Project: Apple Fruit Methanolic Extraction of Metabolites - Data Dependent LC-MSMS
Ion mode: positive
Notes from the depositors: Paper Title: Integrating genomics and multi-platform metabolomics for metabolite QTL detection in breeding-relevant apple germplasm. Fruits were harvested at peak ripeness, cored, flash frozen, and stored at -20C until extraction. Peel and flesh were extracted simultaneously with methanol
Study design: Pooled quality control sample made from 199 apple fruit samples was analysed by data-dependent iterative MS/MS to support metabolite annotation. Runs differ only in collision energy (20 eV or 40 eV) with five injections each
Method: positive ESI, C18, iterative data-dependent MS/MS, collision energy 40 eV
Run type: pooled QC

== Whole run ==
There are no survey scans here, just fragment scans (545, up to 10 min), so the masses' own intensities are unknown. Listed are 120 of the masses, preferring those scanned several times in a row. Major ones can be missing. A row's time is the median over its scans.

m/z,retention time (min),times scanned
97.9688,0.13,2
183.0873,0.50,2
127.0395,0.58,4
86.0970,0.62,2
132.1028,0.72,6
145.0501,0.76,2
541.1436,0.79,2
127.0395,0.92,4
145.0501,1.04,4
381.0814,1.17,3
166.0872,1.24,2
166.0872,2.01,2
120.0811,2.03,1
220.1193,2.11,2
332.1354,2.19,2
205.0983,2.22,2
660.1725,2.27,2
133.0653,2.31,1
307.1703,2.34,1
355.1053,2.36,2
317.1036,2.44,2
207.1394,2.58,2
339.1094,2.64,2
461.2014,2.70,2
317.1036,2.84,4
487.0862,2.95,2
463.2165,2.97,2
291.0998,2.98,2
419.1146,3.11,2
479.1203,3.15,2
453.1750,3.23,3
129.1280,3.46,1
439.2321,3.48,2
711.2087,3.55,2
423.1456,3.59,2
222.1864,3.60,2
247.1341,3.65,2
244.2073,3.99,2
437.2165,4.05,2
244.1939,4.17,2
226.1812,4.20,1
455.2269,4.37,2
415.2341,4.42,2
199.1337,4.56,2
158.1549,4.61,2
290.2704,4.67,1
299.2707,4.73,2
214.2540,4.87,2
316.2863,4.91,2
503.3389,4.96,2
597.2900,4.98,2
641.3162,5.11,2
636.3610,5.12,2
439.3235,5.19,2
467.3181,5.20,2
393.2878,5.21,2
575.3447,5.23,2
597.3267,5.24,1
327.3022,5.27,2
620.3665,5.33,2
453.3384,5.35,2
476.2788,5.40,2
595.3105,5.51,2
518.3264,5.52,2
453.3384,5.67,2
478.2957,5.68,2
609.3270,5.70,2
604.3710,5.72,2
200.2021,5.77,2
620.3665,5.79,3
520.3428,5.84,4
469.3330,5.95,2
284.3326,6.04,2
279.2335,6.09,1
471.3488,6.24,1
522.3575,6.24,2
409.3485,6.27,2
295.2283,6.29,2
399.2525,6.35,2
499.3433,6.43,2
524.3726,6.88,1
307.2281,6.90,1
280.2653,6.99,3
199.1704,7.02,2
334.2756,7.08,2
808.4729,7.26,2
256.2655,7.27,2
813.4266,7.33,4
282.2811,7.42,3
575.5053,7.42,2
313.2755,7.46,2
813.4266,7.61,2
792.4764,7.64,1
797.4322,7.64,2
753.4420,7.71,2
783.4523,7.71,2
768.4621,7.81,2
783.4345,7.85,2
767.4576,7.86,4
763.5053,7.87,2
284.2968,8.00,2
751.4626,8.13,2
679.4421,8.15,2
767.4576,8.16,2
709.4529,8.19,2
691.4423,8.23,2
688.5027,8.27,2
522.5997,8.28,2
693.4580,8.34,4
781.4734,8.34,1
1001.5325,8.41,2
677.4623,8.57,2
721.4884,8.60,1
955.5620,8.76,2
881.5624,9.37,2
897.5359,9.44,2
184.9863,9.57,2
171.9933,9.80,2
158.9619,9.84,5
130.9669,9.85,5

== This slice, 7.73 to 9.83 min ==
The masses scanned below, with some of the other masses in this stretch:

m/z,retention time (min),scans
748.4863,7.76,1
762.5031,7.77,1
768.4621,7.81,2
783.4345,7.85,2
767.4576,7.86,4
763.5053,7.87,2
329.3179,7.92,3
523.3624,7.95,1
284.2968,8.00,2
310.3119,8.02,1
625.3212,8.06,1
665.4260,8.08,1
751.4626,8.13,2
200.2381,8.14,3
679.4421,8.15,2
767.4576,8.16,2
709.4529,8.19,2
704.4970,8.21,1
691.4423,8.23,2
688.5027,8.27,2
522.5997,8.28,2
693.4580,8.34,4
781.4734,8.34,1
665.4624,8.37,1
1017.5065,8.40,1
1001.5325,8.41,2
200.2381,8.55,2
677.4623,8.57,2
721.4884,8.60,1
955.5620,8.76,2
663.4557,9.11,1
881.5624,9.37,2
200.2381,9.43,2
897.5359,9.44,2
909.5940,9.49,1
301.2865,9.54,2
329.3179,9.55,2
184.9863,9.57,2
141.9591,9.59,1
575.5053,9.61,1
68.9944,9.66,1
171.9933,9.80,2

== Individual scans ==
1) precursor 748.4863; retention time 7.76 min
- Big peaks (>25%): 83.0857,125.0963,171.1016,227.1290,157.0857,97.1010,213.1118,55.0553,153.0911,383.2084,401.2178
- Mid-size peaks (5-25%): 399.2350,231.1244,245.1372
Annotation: Small ions: 125.0963 C8H13O+, 97.1010 C7H13+, 83.0857 C6H11+.

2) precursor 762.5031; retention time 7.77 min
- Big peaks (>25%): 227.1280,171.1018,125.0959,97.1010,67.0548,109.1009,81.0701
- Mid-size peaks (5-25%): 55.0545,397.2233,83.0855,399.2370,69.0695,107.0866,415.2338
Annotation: Likely formula C39H68O13 ([M+NH4]+, ion C39H72NO13+).
Assigned peaks: 55.0545 C4H7+ | 67.0548 C5H7+ | 69.0695 C5H9+ | 81.0701 C6H9+ | 83.0855 C6H11+ | 97.1010 C7H13+ | 109.1009 C8H13+ | 125.0959 C8H13O+ | 171.1018 C9H15O3+ | 227.1280 C12H19O4+ | 397.2233 C21H33O7+ | 399.2370 C21H35O7+ | 415.2338 C21H35O8+

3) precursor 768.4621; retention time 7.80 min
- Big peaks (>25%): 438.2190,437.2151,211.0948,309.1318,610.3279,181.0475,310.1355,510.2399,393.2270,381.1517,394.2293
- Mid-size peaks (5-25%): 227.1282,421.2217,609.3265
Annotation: Unknown.

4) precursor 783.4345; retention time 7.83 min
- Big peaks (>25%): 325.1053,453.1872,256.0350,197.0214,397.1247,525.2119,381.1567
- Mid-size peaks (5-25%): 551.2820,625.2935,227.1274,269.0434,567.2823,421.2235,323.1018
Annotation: Elutes with scan 2, and the two masses fit one molecule, C39H68O13, as [M+NH4]+ there and [M+K]+ here. That would make the ion C39H68KO13+.
Assigned peaks: 197.0214 C7H10KO4+ | 227.1274 C12H19O4+ | 325.1053 C14H22KO6+ | 381.1567 C19H25O8+ | 421.2235 C23H33O7+ | 453.1872 C21H34KO8+ | 525.2119 C24H38KO10+ | 551.2820 C24H48KO11+

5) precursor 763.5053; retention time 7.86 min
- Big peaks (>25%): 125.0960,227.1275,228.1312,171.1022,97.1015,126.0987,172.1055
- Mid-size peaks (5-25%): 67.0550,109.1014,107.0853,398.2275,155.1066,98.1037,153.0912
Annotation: Best ion formula, uncertain: C39H72NO13+. What was isolated is the M+1 isotope of that ion.

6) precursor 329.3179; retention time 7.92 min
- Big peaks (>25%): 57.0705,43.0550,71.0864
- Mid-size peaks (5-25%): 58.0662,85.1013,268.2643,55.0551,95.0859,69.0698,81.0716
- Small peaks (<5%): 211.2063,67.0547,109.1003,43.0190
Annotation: Likely formula C19H40N2O2 ([M+H]+, ion C19H41N2O2+). Likely class: Fatty Acyls.
Assigned peaks: 43.0550 C3H7+ | 55.0551 C4H7+ | 57.0705 C4H9+ | 69.0698 C5H9+ | 71.0864 C5H11+ | 85.1013 C6H13+ | 95.0859 C7H11+ | 211.2063 C14H27O+ | 268.2643 C17H34NO+

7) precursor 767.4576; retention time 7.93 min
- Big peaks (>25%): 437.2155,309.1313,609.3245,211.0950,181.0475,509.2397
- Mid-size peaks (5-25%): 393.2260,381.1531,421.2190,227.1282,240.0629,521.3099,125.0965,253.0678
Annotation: Elutes with scan 2, and together they fit one molecule, C39H68O13, as [M+NH4]+ there and [M+Na]+ here. From this scan alone: Small ions: 125.0965 C8H13O+.

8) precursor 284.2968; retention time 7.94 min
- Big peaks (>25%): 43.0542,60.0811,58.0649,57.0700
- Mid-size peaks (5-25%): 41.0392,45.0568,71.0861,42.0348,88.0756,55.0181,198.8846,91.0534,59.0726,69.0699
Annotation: Best ion formula, uncertain: C18H38NO+.
Ranked candidates for C18H38NO [M]+: CCCCCCCCCCCCCCC(=O)[N+](C)(C)C (in silico): 10% | CCCCCCCCCCCCCC(=O)C[N+](C)(C)C (in silico): 6% | other: 84%
Assigned peaks: 41.0392 C3H5+ | 42.0348 C2H4N+ | 43.0542 C3H7+ | 55.0181 C3H3O+ | 57.0700 C4H9+ | 58.0649 C3H8N+ | 60.0811 C3H10N+ | 69.0699 C5H9+ | 71.0861 C5H11+ | 88.0756 C4H10NO+

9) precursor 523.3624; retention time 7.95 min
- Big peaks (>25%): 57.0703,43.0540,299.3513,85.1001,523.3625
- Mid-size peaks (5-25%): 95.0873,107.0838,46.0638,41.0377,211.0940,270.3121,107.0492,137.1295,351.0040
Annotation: Small ions: 107.0492 C7H7O+, 57.0703 C4H9+, 43.0540 C3H7+.

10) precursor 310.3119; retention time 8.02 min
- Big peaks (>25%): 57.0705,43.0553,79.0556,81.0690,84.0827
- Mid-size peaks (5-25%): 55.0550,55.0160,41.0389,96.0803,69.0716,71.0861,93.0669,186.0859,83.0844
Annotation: Best ion formula, uncertain: C20H40NO+. A better scan would help confirm this.

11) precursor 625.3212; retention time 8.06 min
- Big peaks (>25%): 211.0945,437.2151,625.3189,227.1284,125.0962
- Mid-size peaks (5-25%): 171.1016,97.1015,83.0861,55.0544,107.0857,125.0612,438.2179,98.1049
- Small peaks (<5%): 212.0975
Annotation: Best ion formula, uncertain: C30H50NaO12+.
Assigned peaks: 55.0544 C4H7+ | 83.0861 C6H11+ | 97.1015 C7H13+ | 107.0857 C8H11+ | 125.0962 C8H13O+ | 171.1016 C9H15O3+ | 211.0945 C9H16NaO4+ | 227.1284 C12H19O4+ | 625.3189 C30H50NaO12+ (precursor)

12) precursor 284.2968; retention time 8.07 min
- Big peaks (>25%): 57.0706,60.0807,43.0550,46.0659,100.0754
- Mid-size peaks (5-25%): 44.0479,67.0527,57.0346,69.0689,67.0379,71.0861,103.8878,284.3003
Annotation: Composition C18H38NO+; not identified further.
Assigned peaks: 43.0550 C3H7+ | 46.0659 C2H8N+ | 57.0706 C4H9+ | 60.0807 C3H10N+ | 71.0861 C5H11+ | 100.0754 C5H10NO+

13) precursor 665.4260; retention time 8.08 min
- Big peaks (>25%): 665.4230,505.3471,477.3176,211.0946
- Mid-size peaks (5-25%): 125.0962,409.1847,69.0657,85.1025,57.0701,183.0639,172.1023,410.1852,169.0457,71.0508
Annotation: Small ions: 125.0962 C8H13O+, 57.0701 C4H9+.

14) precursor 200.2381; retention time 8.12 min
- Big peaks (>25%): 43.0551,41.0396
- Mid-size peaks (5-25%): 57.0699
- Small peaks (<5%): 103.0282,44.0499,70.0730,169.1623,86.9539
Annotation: Composition C13H30N+; not identified further. Likely class: Organonitrogen compounds.
Assigned peaks: 41.0396 C3H5+ | 43.0551 C3H7+ | 57.0699 C4H9+

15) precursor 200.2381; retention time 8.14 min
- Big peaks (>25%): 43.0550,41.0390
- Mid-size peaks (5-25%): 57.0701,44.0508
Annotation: Composition C13H30N+; not identified further. Likely class: Organonitrogen compounds.
Assigned peaks: 41.0390 C3H5+ | 43.0550 C3H7+ | 57.0701 C4H9+

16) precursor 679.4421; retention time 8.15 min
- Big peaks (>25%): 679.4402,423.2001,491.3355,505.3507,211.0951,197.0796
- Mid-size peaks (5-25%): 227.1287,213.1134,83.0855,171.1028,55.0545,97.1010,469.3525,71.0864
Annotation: Best ion formula, uncertain: C36H64NaO10+.
Assigned peaks: 55.0545 C4H7+ | 71.0864 C5H11+ | 83.0855 C6H11+ | 97.1010 C7H13+ | 197.0796 C8H14NaO4+ | 211.0951 C9H16NaO4+ | 213.1134 C11H17O4+ | 227.1287 C12H19O4+ | 423.2001 C20H32NaO8+ | 679.4402 C36H64NaO10+ (precursor)

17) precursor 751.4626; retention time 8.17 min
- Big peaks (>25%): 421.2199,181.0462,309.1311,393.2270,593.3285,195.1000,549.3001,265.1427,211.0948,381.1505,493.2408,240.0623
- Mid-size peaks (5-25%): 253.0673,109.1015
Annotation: Best ion formula, uncertain: C39H68NaO12+. Another ion of the same compound would help confirm this.
Assigned peaks: 109.1015 C8H13+ | 195.1000 C9H16NaO3+ | 211.0948 C9H16NaO4+ | 240.0623 C11H12O6+• | 253.0673 C10H14NaO6+ | 265.1427 C15H21O4+ | 309.1311 C14H22NaO6+ | 421.2199 C21H34NaO7+ | 493.2408 C24H38NaO9+ | 593.3285 C30H50NaO10+

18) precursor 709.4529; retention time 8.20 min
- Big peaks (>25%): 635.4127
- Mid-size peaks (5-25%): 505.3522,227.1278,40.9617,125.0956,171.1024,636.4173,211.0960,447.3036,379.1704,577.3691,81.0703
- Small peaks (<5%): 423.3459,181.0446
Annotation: Small ions: 171.1024 C9H15O3+, 81.0703 C6H9+.

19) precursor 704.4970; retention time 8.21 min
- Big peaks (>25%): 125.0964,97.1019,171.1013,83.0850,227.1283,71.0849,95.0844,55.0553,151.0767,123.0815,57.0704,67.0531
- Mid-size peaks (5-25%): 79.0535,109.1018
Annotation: Best ion formula, uncertain: C37H70NO11+. Another ion of the same compound would help confirm this.
Assigned peaks: 55.0553 C4H7+ | 57.0704 C4H9+ | 71.0849 C5H11+ | 79.0535 C6H7+ | 83.0850 C6H11+ | 97.1019 C7H13+ | 109.1018 C8H13+ | 123.0815 C8H11O+ | 125.0964 C8H13O+ | 171.1013 C9H15O3+ | 227.1283 C12H19O4+

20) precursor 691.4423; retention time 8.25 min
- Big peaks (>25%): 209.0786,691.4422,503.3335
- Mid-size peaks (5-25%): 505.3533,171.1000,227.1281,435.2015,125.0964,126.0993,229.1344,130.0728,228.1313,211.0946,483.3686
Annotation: Likely formula C37H64O10 ([M+Na]+, ion C37H64NaO10+). Another ion of the same compound would help confirm this.
Assigned peaks: 125.0964 C8H13O+ | 171.1000 C7H16NaO3+ | 209.0786 C9H14NaO4+ | 211.0946 C9H16NaO4+ | 227.1281 C12H19O4+ | 435.2015 C21H32NaO8+ | 503.3335 C28H48NaO6+ | 505.3533 C30H49O6+ | 691.4422 C37H64NaO10+ (precursor)

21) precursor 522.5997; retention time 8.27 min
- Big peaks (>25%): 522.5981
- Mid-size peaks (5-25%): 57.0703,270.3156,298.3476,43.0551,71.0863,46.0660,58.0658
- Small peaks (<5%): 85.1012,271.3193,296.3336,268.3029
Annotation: Composition C36H76N+; not identified further. Likely class: Organonitrogen compounds.
Assigned peaks: 43.0551 C3H7+ | 46.0660 C2H8N+ | 57.0703 C4H9+ | 58.0658 C3H8N+ | 71.0863 C5H11+ | 85.1012 C6H13+ | 270.3156 C18H40N+ | 298.3476 C20H44N+ | 522.5981 C36H76N+ (precursor)

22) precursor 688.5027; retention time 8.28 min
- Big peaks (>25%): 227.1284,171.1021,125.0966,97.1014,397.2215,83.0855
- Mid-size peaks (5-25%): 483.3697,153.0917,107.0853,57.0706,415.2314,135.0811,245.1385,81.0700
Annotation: Best ion formula, uncertain: C37H70NO10+.
Assigned peaks: 57.0706 C4H9+ | 81.0700 C6H9+ | 83.0855 C6H11+ | 97.1014 C7H13+ | 107.0853 C8H11+ | 125.0966 C8H13O+ | 135.0811 C9H11O+ | 153.0917 C9H13O2+ | 171.1021 C9H15O3+ | 227.1284 C12H19O4+ | 245.1385 C12H21O5+ | 415.2314 C21H35O8+ | 483.3697 C28H51O6+

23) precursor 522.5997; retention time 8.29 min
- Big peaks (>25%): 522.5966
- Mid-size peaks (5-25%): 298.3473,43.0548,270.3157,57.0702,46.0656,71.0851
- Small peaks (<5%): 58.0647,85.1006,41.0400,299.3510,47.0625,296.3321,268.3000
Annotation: Composition C36H76N+; not identified further. Likely class: Organonitrogen compounds.
Assigned peaks: 43.0548 C3H7+ | 46.0656 C2H8N+ | 57.0702 C4H9+ | 58.0647 C3H8N+ | 71.0851 C5H11+ | 85.1006 C6H13+ | 268.3000 C18H38N+ | 270.3157 C18H40N+ | 296.3321 C20H42N+ | 298.3473 C20H44N+ | 522.5966 C36H76N+ (precursor)

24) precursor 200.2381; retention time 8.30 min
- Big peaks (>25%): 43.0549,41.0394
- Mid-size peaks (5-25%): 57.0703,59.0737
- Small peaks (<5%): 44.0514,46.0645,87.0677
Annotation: Composition C13H30N+; not identified further. Likely class: Organonitrogen compounds.
Assigned peaks: 41.0394 C3H5+ | 43.0549 C3H7+ | 57.0703 C4H9+

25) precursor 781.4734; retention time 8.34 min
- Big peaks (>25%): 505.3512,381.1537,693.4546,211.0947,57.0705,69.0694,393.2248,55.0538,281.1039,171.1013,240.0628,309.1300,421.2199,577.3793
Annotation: Small ions: 69.0694 C5H9+, 57.0705 C4H9+, 55.0538 C4H7+.

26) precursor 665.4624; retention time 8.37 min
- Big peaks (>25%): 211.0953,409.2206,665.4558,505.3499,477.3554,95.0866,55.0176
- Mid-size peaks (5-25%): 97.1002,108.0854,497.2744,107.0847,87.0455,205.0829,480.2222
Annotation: Small ions: 55.0176 C3H3O+.

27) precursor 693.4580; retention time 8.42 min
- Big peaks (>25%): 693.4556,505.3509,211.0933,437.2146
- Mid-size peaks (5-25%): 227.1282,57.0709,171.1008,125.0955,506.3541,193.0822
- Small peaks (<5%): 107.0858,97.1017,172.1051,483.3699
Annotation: Best ion formula, uncertain: C37H66NaO10+.
Assigned peaks: 57.0709 C4H9+ | 97.1017 C7H13+ | 107.0858 C8H11+ | 125.0955 C8H13O+ | 171.1008 C9H15O3+ | 211.0933 C9H16NaO4+ | 227.1282 C12H19O4+ | 437.2146 C21H34NaO8+ | 483.3699 C28H51O6+ | 693.4556 C37H66NaO10+ (precursor)

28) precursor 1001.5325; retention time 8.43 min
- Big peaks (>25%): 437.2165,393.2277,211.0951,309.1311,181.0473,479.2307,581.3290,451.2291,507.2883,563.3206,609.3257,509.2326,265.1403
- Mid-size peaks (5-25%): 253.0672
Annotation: No confident match or formula.

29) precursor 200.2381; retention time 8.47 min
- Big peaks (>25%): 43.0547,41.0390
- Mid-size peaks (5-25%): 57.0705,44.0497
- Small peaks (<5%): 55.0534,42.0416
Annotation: Composition C13H30N+; not identified further.
Assigned peaks: 41.0390 C3H5+ | 43.0547 C3H7+ | 44.0497 C2H6N+ | 57.0705 C4H9+

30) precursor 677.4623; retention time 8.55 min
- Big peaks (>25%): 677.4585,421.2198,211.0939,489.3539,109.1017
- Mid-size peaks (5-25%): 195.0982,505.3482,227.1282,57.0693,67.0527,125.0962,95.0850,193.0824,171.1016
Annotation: Best ion formula, uncertain: C37H66NaO9+.
Assigned peaks: 57.0693 C4H9+ | 95.0850 C7H11+ | 109.1017 C8H13+ | 125.0962 C8H13O+ | 171.1016 C9H15O3+ | 211.0939 C9H16NaO4+ | 227.1282 C12H19O4+ | 421.2198 C21H34NaO7+ | 489.3539 C28H50NaO5+ | 505.3482 C28H50NaO6+ | 677.4585 C37H66NaO9+ (precursor)

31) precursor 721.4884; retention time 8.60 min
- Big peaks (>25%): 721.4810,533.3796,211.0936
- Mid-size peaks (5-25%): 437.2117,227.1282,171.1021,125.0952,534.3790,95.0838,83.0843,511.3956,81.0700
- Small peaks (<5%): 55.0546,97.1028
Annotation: Ranked ion formulas (unconfirmed): C36H69N2O12+ 0.09. Small ions: 171.1021 C9H15O3+, 81.0700 C6H9+, 55.0546 C4H7+.

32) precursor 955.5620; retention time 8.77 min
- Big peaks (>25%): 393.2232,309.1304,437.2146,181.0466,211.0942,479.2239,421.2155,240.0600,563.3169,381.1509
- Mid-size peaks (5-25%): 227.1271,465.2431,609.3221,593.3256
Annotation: Not annotated.

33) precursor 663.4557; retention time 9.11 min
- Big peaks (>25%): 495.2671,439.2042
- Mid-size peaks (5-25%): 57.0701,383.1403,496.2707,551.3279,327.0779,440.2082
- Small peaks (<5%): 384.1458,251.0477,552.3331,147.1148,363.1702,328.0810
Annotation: [M+H]+ of C42H63O4P, probably Tris(2,4-di-tert-butylphenyl)phosphate, CC(C)(C)c1ccc(OP(=O)(Oc2ccc(C(C)(C)C)cc2C(C)(C)C)Oc2ccc(C(C)(C)C)cc2C(C)(C)C)c(C(C)(C)C)c1. Likely class: Organic phosphoric acids and derivatives.
Ranked candidates for C42H63O4P [M+H]+: Tris(2,4-di-tert-butylphenyl)phosphate, CC(C)(C)c1ccc(OP(=O)(Oc2ccc(C(C)(C)C)cc2C(C)(C)C)Oc2ccc(C(C)(C)C)cc2C(C)(C)C)c(C(C)(C)C)c1: 82% | other: 18%
Assigned peaks: 57.0701 C4H9+ (*C(C)(C)C) | 327.0779 C18H16O4P+ | 383.1403 C22H24O4P+ | 439.2042 C26H32O4P+ | 495.2671 C30H40O4P+ | 551.3279 C34H48O4P+

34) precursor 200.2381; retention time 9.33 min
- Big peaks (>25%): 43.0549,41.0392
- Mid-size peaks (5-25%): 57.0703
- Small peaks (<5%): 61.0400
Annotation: Composition C13H30N+; not identified further.
Assigned peaks: 41.0392 C3H5+ | 43.0549 C3H7+ | 57.0703 C4H9+

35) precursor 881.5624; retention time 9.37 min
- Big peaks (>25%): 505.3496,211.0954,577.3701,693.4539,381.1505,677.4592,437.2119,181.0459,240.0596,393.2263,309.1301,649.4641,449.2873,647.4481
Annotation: No annotation.

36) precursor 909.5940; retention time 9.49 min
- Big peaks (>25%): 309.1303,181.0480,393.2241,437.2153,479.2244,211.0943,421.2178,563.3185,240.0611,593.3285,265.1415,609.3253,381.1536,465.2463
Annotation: No annotation.

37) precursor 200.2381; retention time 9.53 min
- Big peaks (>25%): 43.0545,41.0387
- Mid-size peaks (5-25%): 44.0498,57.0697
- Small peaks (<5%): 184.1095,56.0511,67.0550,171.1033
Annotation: Composition C13H30N+; not identified further. Likely class: Organonitrogen compounds.
Assigned peaks: 41.0387 C3H5+ | 43.0545 C3H7+ | 44.0498 C2H6N+ | 57.0697 C4H9+

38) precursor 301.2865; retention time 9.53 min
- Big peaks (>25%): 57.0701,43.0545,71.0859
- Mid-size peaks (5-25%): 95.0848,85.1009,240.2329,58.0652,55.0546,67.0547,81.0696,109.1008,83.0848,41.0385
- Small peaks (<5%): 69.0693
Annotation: [M+H]+ of C17H36N2O2; a weak lead is lauramidopropyl dimethylamine oxide, CCCCCCCCCCCC(=O)NCCC[N+](C)(C)[O-] or something close to it.
Ranked candidates for C17H36N2O2 [M+H]+: lauramidopropyl dimethylamine oxide, CCCCCCCCCCCC(=O)NCCC[N+](C)(C)[O-]: 30% | 1-(dodecanoylamino)-N,N-dimethylpropan-1-amine oxide, CCCCCCCCCCCC(=O)NC(CC)[N+](C)(C)[O-]: 6% | other: 64%
Assigned peaks: 41.0385 C3H5+ | 43.0545 C3H7+ | 55.0546 C4H7+ | 57.0701 C4H9+ | 58.0652 C3H8N+ | 67.0547 C5H7+ | 69.0693 C5H9+ | 71.0859 C5H11+ | 81.0696 C6H9+ | 83.0848 C6H11+ | 85.1009 C6H13+ | 95.0848 C7H11+ | 109.1008 C8H13+ | 240.2329 C15H30NO+

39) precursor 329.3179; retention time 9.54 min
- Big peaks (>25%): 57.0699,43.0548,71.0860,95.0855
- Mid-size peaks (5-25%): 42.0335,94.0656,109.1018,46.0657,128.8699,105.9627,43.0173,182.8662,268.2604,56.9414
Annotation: Composition C19H41N2O2+; not identified further.
Assigned peaks: 42.0335 C2H4N+ | 43.0173 C2H3O+ | 43.0548 C3H7+ | 46.0657 C2H8N+ | 57.0699 C4H9+ | 71.0860 C5H11+ | 94.0656 C6H8N+ | 95.0855 C7H11+ | 109.1018 C8H13+

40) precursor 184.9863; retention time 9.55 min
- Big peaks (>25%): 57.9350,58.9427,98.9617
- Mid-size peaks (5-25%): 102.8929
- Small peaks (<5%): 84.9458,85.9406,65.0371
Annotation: Reads as inorganic or metal-containing ion.

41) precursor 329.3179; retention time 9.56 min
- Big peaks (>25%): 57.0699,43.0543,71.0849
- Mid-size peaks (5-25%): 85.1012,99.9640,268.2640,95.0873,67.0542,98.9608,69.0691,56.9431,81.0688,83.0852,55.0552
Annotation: Likely formula C19H40N2O2 ([M+H]+, ion C19H41N2O2+).
Assigned peaks: 43.0543 C3H7+ | 55.0552 C4H7+ | 57.0699 C4H9+ | 67.0542 C5H7+ | 69.0691 C5H9+ | 71.0849 C5H11+ | 83.0852 C6H11+ | 85.1012 C6H13+ | 268.2640 C17H34NO+

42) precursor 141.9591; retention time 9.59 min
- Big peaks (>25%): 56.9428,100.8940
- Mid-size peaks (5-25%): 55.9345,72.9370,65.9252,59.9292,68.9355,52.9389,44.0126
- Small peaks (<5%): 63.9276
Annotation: Reads as inorganic or metal-containing ion.

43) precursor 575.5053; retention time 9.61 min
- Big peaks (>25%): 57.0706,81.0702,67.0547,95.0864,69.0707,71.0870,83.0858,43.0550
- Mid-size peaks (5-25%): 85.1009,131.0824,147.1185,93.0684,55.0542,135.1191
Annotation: Likely formula C37H68O5 ([M+H-H2O]+, ion C37H67O4+). Likely class: Glycerolipids.
Assigned peaks: 43.0550 C3H7+ | 55.0542 C4H7+ | 57.0706 C4H9+ | 67.0547 C5H7+ | 69.0707 C5H9+ | 81.0702 C6H9+ | 83.0858 C6H11+ | 85.1009 C6H13+ | 95.0864 C7H11+

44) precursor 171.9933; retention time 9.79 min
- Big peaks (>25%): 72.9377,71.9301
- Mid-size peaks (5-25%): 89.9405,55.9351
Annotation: Reads as inorganic or metal-containing ion.

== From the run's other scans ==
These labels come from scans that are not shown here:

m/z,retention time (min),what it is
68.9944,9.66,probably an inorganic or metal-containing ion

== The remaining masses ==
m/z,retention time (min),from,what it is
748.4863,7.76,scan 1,unlabelled
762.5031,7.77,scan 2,probably C39H68O13 [M+NH4]+
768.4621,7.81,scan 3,unlabelled
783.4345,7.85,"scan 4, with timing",probably [M+K]+ of the molecule that gives 762.5031 (C39H68O13)
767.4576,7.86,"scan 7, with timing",probably [M+Na]+ of the molecule that gives 762.5031 (C39H68O13)
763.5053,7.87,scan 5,perhaps an isotope peak of C39H72NO13+
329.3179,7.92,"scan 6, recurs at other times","probably C19H40N2O2 [M+H]+ (perhaps background, or a peak's tail)"
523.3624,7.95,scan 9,unlabelled
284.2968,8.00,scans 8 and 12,tentatively C18H38NO+
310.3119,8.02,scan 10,tentatively C20H40NO+
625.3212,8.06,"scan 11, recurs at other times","tentatively C30H50NaO12+ (perhaps background, or a peak's tail)"
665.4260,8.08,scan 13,unlabelled
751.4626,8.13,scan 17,tentatively C39H68NaO12+
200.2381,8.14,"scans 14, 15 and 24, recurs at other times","C13H30N+ (perhaps background, or a peak's tail)"
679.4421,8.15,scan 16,tentatively C36H64NaO10+
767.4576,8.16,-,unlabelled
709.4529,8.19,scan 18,unlabelled
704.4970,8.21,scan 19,tentatively C37H70NO11+
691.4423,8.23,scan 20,probably C37H64O10 [M+Na]+
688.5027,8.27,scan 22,tentatively C37H70NO10+
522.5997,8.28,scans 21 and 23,C36H76N+
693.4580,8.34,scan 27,tentatively C37H66NaO10+
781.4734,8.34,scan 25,unlabelled
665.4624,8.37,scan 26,unlabelled
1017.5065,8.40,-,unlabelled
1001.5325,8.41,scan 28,unlabelled
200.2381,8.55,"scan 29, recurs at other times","C13H30N+ (perhaps background, or a peak's tail)"
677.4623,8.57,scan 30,tentatively C37H66NaO9+
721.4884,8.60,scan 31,unlabelled
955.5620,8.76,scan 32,unlabelled
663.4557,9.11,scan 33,"likely Tris(2,4-di-tert-butylphenyl)phosphate, C42H63O4P [M+H]+, usually a lab contaminant"
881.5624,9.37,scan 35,unlabelled
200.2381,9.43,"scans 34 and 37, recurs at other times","C13H30N+ (perhaps background, or a peak's tail)"
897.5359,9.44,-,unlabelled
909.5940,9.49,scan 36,unlabelled
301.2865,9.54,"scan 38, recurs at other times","tentatively lauramidopropyl dimethylamine oxide or an isomer, C17H36N2O2 [M+H]+, usually a lab contaminant (perhaps background, or a peak's tail)"
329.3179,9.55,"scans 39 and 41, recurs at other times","probably C19H40N2O2 [M+H]+ (perhaps background, or a peak's tail)"
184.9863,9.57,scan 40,probably an inorganic or metal-containing ion
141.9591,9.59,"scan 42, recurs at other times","probably an inorganic or metal-containing ion (perhaps background, or a peak's tail)"
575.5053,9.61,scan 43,probably C37H68O5 [M+H-H2O]+
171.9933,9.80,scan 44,probably an inorganic or metal-containing ion

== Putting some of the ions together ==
- At 7.77 min, 3 masses probably come from one molecule, C39H68O13: 762.5031 [M+NH4]+, 767.4576 [M+Na]+ and 783.4345 [M+K]+.